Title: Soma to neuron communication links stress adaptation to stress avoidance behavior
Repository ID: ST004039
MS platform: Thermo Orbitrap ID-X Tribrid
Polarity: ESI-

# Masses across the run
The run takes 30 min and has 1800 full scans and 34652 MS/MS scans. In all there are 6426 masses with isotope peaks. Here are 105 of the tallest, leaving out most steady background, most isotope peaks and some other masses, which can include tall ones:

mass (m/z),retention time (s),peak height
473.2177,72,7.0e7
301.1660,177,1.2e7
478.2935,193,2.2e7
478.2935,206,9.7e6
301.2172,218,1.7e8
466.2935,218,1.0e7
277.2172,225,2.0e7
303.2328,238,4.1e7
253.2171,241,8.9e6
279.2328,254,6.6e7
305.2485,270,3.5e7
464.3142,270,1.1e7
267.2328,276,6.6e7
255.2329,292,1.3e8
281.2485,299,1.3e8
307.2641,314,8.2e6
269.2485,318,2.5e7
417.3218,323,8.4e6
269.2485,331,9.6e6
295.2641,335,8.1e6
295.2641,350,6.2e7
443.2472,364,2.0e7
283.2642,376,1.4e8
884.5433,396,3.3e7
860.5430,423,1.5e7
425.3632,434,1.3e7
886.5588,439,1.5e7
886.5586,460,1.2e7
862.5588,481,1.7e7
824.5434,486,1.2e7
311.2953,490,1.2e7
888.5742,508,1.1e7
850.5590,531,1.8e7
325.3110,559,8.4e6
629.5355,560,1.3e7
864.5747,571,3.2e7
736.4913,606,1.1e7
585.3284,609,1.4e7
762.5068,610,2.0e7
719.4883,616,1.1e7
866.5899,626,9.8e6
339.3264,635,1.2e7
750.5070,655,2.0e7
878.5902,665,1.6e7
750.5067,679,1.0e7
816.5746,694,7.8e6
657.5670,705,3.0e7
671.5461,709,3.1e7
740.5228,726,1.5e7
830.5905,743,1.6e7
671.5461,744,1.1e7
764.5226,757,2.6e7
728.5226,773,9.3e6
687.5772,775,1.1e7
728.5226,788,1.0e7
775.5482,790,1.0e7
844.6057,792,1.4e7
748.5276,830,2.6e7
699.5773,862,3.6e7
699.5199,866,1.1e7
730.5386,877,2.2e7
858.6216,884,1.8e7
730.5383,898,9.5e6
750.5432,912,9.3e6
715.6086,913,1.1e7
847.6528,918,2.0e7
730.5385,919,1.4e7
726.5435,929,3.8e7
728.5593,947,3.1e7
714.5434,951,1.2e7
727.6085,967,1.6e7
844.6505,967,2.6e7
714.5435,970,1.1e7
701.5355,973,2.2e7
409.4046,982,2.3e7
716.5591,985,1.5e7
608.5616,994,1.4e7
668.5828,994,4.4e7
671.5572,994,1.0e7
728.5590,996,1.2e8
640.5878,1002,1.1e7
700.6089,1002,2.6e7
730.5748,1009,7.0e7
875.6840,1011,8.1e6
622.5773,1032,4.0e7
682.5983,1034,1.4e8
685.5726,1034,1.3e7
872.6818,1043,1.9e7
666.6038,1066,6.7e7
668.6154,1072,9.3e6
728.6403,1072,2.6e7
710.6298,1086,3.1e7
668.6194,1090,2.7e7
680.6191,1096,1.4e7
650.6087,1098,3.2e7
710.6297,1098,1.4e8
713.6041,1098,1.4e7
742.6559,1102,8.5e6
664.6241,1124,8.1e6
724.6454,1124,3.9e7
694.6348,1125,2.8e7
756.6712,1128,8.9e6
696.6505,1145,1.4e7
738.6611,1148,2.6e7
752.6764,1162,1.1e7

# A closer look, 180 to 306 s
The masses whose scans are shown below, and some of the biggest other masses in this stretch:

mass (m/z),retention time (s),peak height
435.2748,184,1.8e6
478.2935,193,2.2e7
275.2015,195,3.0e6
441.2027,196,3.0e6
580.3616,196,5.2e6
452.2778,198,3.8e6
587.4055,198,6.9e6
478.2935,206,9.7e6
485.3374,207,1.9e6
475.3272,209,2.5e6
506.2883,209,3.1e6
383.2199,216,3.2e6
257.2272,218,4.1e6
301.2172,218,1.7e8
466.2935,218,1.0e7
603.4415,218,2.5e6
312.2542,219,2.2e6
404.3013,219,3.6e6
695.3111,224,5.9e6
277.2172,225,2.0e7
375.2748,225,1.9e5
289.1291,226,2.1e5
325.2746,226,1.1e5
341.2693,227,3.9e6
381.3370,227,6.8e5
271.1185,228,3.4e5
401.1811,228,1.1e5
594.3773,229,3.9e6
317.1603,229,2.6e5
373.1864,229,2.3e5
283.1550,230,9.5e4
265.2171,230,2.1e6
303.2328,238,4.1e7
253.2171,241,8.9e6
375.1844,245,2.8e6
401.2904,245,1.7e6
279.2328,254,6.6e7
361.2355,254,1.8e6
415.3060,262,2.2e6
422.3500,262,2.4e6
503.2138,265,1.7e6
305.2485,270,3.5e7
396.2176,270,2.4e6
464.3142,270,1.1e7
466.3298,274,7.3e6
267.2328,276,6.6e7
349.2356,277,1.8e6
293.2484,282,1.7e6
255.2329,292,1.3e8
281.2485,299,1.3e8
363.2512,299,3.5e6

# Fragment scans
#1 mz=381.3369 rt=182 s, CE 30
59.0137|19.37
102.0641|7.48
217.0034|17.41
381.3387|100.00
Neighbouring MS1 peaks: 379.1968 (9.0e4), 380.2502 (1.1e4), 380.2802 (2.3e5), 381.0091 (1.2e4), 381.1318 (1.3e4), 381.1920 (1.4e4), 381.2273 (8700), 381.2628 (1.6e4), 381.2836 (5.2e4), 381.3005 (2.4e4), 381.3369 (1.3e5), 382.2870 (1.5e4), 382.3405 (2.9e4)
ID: Ion formula probably C24H45O3-. A better scan would help confirm this. The spectrum may be mixed.

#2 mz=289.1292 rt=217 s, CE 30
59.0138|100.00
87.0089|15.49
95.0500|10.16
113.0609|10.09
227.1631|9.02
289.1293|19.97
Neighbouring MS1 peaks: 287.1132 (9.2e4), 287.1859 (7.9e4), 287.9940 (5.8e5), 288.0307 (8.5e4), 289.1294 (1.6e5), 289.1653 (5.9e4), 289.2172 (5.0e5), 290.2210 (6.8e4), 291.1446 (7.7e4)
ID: The ion is C13H21O7-.
Fragment ions: 59.0138 C2H3O2-; 87.0089 C3H3O3-; 95.0500 C6H7O-; 113.0609 C6H9O2-; 289.1293 precursor

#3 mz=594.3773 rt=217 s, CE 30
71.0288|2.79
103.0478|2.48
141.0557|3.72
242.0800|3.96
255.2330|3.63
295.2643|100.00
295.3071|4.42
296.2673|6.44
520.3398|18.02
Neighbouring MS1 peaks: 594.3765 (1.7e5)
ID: A weak lead: LPC 19:1, C27H54NO7P, [M+CH3COO]-.
Fragment ions: 295.2643 C19H35O2-; 520.3398 C26H51NO7P-

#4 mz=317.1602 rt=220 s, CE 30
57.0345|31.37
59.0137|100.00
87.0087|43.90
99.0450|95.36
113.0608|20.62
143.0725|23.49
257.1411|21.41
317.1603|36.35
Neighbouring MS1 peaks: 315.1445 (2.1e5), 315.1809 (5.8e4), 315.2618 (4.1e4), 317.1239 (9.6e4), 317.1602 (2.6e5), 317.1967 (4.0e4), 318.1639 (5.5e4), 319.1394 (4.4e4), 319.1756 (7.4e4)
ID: The ion is C15H25O7-.
Fragment ions: 57.0345 C3H5O-; 59.0137 C2H3O2-; 87.0087 C3H3O3-; 99.0450 C5H7O2-; 113.0608 C6H9O2-; 317.1603 precursor

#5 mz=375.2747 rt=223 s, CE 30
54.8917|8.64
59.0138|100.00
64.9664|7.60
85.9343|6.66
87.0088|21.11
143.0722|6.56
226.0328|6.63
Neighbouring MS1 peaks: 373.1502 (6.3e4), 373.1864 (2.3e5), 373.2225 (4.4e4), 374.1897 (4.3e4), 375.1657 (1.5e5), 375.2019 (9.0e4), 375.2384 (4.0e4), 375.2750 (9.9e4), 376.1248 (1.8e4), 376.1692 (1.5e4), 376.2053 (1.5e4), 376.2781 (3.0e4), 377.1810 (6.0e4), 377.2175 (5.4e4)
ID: The ion is C20H39O6-.
Fragment ions: 59.0138 C2H3O2-; 87.0088 C3H3O3-; 143.0722 C7H11O3-

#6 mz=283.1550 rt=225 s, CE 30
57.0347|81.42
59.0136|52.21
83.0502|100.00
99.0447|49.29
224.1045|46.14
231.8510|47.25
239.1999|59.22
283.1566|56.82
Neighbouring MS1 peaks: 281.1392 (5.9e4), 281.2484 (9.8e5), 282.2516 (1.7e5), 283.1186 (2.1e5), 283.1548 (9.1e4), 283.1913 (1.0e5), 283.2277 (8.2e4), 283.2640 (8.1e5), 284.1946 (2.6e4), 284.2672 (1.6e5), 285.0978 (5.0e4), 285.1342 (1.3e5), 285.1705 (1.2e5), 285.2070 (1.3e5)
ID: The ion is C15H23O5-.
Fragment ions: 57.0347 C3H5O-; 59.0136 C2H3O2-; 83.0502 C5H7O-; 99.0447 C5H7O2-; 224.1045 C12H16O4-•; 283.1566 precursor

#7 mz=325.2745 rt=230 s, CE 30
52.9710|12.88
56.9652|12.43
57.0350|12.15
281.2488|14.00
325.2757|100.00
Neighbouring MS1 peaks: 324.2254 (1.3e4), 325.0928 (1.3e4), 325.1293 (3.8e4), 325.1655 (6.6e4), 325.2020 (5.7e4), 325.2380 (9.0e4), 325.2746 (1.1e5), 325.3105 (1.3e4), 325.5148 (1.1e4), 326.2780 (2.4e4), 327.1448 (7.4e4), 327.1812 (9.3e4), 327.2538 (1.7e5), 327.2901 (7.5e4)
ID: The ion is C20H37O3-.
Fragment ions: 57.0350 C3H5O-; 281.2488 C18H33O2-; 325.2757 precursor

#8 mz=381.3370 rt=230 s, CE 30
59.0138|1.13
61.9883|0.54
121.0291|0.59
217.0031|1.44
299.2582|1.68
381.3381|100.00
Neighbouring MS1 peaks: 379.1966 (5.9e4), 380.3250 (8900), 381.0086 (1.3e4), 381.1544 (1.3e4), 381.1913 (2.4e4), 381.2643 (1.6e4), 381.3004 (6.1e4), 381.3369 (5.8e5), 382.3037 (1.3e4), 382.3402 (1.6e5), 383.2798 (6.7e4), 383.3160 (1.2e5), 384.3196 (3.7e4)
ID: The ion is C24H45O3-.
Fragment ions: 59.0138 C2H3O2-; 299.2582 C18H35O3-; 381.3381 precursor

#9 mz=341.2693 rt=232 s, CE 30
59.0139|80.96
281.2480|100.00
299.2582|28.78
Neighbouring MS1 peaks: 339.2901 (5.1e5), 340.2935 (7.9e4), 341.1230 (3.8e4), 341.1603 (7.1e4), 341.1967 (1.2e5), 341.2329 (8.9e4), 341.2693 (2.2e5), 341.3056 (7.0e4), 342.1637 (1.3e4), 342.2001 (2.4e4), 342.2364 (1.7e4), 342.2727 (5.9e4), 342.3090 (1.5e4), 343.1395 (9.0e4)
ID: The ion is C20H37O4-. Likely class: Fatty Acyls.
Fragment ions: 59.0139 C2H3O2-; 281.2480 C18H33O2-; 299.2582 C18H35O3-

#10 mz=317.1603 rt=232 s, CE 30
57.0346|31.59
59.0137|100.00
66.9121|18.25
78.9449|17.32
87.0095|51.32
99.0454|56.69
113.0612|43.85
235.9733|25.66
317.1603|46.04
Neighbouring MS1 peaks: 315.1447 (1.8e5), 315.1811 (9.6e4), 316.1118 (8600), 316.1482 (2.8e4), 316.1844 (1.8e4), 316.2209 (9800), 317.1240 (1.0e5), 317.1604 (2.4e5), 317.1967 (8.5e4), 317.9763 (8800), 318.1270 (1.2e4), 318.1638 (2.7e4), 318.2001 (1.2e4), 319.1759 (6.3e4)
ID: The ion is C15H25O7-.
Fragment ions: 57.0346 C3H5O-; 59.0137 C2H3O2-; 87.0095 C3H3O3-; 99.0454 C5H7O2-; 113.0612 C6H9O2-; 317.1603 precursor

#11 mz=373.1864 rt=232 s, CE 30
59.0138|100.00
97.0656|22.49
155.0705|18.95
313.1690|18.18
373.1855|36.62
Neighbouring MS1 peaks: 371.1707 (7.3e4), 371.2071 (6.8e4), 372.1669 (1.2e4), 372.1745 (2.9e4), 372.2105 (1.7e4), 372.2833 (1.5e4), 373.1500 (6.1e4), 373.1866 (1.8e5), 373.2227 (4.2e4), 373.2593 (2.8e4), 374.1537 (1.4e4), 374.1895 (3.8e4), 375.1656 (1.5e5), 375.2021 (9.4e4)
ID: The ion is C18H29O8-.
Fragment ions: 59.0138 C2H3O2-; 97.0656 C6H9O-; 155.0705 C8H11O3-; 373.1855 precursor

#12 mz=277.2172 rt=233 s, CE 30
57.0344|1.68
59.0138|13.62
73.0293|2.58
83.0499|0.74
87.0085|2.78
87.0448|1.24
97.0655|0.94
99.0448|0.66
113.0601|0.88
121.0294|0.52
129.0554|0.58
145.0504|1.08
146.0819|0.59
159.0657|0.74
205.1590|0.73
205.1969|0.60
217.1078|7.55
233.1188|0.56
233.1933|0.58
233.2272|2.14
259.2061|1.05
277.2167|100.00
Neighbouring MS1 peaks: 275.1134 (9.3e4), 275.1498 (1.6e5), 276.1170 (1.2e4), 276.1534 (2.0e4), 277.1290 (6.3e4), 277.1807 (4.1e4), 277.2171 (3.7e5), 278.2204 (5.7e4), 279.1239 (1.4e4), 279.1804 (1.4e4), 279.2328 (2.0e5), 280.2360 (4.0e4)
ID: C18H29O2-; most likely C18H30O2 as [M-H]-. No structure assigned. Likely class: Fatty Acyls.
Fragment ions: 57.0344 C3H5O-; 59.0138 C2H3O2-; 73.0293 C3H5O2-; 83.0499 C5H7O-; 87.0448 C4H7O2-; 97.0655 C6H9O-; 99.0448 C5H7O2-; 113.0601 C6H9O2-; 205.1590 C14H21O-; 205.1969 C15H25-; 233.2272 C17H29-; 259.2061 C18H27O-; 277.2167 precursor

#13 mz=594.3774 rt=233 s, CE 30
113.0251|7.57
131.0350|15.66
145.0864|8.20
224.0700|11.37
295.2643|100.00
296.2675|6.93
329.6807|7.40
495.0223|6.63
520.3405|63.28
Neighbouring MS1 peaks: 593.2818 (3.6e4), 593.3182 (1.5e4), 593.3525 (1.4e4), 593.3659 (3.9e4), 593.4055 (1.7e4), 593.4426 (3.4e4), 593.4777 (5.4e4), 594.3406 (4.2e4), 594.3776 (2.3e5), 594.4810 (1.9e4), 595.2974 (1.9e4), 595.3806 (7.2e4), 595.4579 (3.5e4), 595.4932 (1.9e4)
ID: A weak lead: LPC 19:1, C27H54NO7P, [M+CH3COO]-.
Fragment ions: 113.0251 C5H5O3-; 131.0350 C5H7O4-; 145.0864 C7H13O3-; 224.0700 C7H15NO5P-; 295.2643 C19H35O2-; 520.3405 C26H51NO7P-

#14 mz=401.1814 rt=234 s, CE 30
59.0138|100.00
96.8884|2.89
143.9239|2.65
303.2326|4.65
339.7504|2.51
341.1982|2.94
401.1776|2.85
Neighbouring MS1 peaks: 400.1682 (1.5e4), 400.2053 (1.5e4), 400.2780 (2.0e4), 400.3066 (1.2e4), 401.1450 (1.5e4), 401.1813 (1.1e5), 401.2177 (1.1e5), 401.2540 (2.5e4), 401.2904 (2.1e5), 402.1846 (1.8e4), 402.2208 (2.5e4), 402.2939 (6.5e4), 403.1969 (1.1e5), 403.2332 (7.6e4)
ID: The ion is C19H29O9-. A better scan would help confirm this. The spectrum may be mixed.
Fragment ions: 59.0138 C2H3O2-; 401.1776 precursor

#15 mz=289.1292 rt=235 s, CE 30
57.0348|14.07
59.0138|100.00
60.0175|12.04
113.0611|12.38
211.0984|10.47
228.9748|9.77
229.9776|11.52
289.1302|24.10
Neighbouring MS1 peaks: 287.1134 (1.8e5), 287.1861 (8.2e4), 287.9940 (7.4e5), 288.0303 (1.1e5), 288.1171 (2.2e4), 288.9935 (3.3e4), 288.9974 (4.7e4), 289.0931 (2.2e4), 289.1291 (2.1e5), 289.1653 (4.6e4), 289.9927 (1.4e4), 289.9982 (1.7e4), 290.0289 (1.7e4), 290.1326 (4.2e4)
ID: Ion formula probably C13H21O7-.
Fragment ions: 57.0348 C3H5O-; 59.0138 C2H3O2-; 113.0611 C6H9O2-; 211.0984 C11H15O4-; 289.1302 precursor

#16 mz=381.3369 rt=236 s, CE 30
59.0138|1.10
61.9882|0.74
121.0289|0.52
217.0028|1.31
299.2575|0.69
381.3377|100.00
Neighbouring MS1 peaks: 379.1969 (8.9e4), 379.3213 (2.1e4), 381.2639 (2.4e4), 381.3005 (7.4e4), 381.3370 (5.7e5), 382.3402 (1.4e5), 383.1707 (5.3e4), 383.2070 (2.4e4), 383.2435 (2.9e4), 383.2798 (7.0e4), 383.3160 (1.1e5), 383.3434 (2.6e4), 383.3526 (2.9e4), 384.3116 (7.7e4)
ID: The ion is C24H45O3-. A better scan would help confirm this.

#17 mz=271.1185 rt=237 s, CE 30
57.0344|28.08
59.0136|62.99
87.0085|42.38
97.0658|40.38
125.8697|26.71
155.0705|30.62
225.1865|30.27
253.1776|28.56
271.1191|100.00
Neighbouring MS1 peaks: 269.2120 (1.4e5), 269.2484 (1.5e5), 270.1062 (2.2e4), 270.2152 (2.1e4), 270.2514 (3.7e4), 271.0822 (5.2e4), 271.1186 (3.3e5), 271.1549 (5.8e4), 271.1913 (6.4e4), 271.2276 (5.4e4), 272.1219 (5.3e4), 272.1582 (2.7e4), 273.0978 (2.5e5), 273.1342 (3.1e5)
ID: Ion formula probably C13H19O6-.
Fragment ions: 57.0344 C3H5O-; 59.0136 C2H3O2-; 87.0085 C3H3O3-; 97.0658 C6H9O-; 155.0705 C8H11O3-; 271.1191 precursor

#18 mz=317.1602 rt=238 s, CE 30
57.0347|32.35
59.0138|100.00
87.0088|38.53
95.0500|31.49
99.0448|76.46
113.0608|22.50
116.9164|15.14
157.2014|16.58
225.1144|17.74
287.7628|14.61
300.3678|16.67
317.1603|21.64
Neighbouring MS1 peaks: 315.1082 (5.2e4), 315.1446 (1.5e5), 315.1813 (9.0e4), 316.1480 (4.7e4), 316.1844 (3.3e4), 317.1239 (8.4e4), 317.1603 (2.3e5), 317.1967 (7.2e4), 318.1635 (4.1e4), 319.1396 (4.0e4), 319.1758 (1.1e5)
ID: The ion is C15H25O7-.
Fragment ions: 57.0347 C3H5O-; 59.0138 C2H3O2-; 87.0088 C3H3O3-; 95.0500 C6H7O-; 99.0448 C5H7O2-; 113.0608 C6H9O2-; 317.1603 precursor

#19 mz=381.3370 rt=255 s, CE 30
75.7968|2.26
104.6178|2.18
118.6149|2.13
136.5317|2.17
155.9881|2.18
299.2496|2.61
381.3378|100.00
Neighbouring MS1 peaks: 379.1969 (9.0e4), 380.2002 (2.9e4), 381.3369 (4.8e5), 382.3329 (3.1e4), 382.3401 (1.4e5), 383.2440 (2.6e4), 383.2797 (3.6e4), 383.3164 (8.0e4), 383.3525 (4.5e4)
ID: The ion is C24H45O3-. A better scan would help confirm this.

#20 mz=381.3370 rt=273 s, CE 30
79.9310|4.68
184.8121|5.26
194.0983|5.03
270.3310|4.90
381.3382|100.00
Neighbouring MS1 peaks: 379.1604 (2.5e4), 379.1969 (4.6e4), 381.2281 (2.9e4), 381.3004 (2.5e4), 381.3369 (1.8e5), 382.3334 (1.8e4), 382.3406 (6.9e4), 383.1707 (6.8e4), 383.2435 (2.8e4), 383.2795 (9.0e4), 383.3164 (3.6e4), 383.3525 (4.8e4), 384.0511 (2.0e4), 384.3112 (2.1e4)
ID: Ion formula probably C24H45O3-. A better scan would help confirm this.

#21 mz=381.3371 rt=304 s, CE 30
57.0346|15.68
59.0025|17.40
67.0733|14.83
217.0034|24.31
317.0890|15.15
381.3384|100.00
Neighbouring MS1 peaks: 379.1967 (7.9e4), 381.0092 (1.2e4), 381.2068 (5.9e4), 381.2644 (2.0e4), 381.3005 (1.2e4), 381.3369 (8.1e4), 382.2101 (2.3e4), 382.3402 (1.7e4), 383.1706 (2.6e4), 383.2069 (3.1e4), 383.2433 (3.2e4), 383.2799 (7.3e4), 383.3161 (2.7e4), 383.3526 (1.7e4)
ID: Ion formula probably C24H45O3-. A better scan would help confirm this. The spectrum may be mixed.

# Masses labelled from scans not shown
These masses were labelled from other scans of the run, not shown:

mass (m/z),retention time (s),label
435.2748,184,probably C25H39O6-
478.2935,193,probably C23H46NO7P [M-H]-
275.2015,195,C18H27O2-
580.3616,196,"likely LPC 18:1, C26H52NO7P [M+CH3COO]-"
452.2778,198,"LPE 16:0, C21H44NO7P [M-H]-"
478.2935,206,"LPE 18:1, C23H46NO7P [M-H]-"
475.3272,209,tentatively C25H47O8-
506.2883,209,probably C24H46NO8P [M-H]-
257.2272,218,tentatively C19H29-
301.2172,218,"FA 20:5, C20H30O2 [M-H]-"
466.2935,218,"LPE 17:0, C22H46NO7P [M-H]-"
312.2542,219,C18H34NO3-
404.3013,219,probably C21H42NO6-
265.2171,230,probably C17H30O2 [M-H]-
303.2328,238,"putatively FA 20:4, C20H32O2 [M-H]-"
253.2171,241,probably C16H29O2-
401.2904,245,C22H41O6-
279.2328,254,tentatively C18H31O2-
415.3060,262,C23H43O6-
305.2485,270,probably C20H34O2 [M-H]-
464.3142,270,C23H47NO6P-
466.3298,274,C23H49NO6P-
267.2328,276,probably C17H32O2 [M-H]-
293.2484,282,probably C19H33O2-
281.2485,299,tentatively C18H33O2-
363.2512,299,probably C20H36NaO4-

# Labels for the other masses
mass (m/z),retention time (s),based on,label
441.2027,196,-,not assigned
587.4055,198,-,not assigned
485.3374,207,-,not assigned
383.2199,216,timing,probably [M-H+CH3COONa]- of the molecule that gives 301.2172 (FA 20:5)
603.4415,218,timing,probably [2M-H]- of the molecule that gives 301.2172 (FA 20:5)
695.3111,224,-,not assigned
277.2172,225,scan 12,probably C18H30O2 [M-H]-
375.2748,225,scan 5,C20H39O6-
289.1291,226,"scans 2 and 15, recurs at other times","C13H21O7- (perhaps background, or a peak's tail)"
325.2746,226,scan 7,C20H37O3-
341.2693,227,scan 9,C20H37O4-
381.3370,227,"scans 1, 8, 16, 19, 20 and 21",tentatively C24H45O3- (the spectrum may be mixed)
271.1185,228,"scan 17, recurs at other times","tentatively C13H19O6- (perhaps background, or a peak's tail)"
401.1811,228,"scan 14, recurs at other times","probably C19H29O9- (the spectrum may be mixed) (perhaps background, or a peak's tail)"
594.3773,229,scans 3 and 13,"tentatively LPC 19:1, C27H54NO7P [M+CH3COO]-"
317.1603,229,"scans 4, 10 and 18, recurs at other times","C15H25O7- (perhaps background, or a peak's tail)"
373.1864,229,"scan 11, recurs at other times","C18H29O8- (perhaps background, or a peak's tail)"
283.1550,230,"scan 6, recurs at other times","C15H23O5- (perhaps background, or a peak's tail)"
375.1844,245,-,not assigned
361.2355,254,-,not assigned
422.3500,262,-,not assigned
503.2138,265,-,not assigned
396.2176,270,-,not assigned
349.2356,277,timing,probably [M-H+CH3COONa]- of the molecule that gives 267.2328 (C17H32O2)
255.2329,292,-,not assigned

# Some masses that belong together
- At 218 s, 3 masses probably come from one molecule, FA 20:5 (C20H30O2): 301.2172 [M-H]-, 383.2199 [M-H+CH3COONa]- and 603.4415 [2M-H]-.
- At 276 s, 2 masses probably come from one molecule, C17H32O2: 267.2328 [M-H]- and 349.2356 [M-H+CH3COONa]-.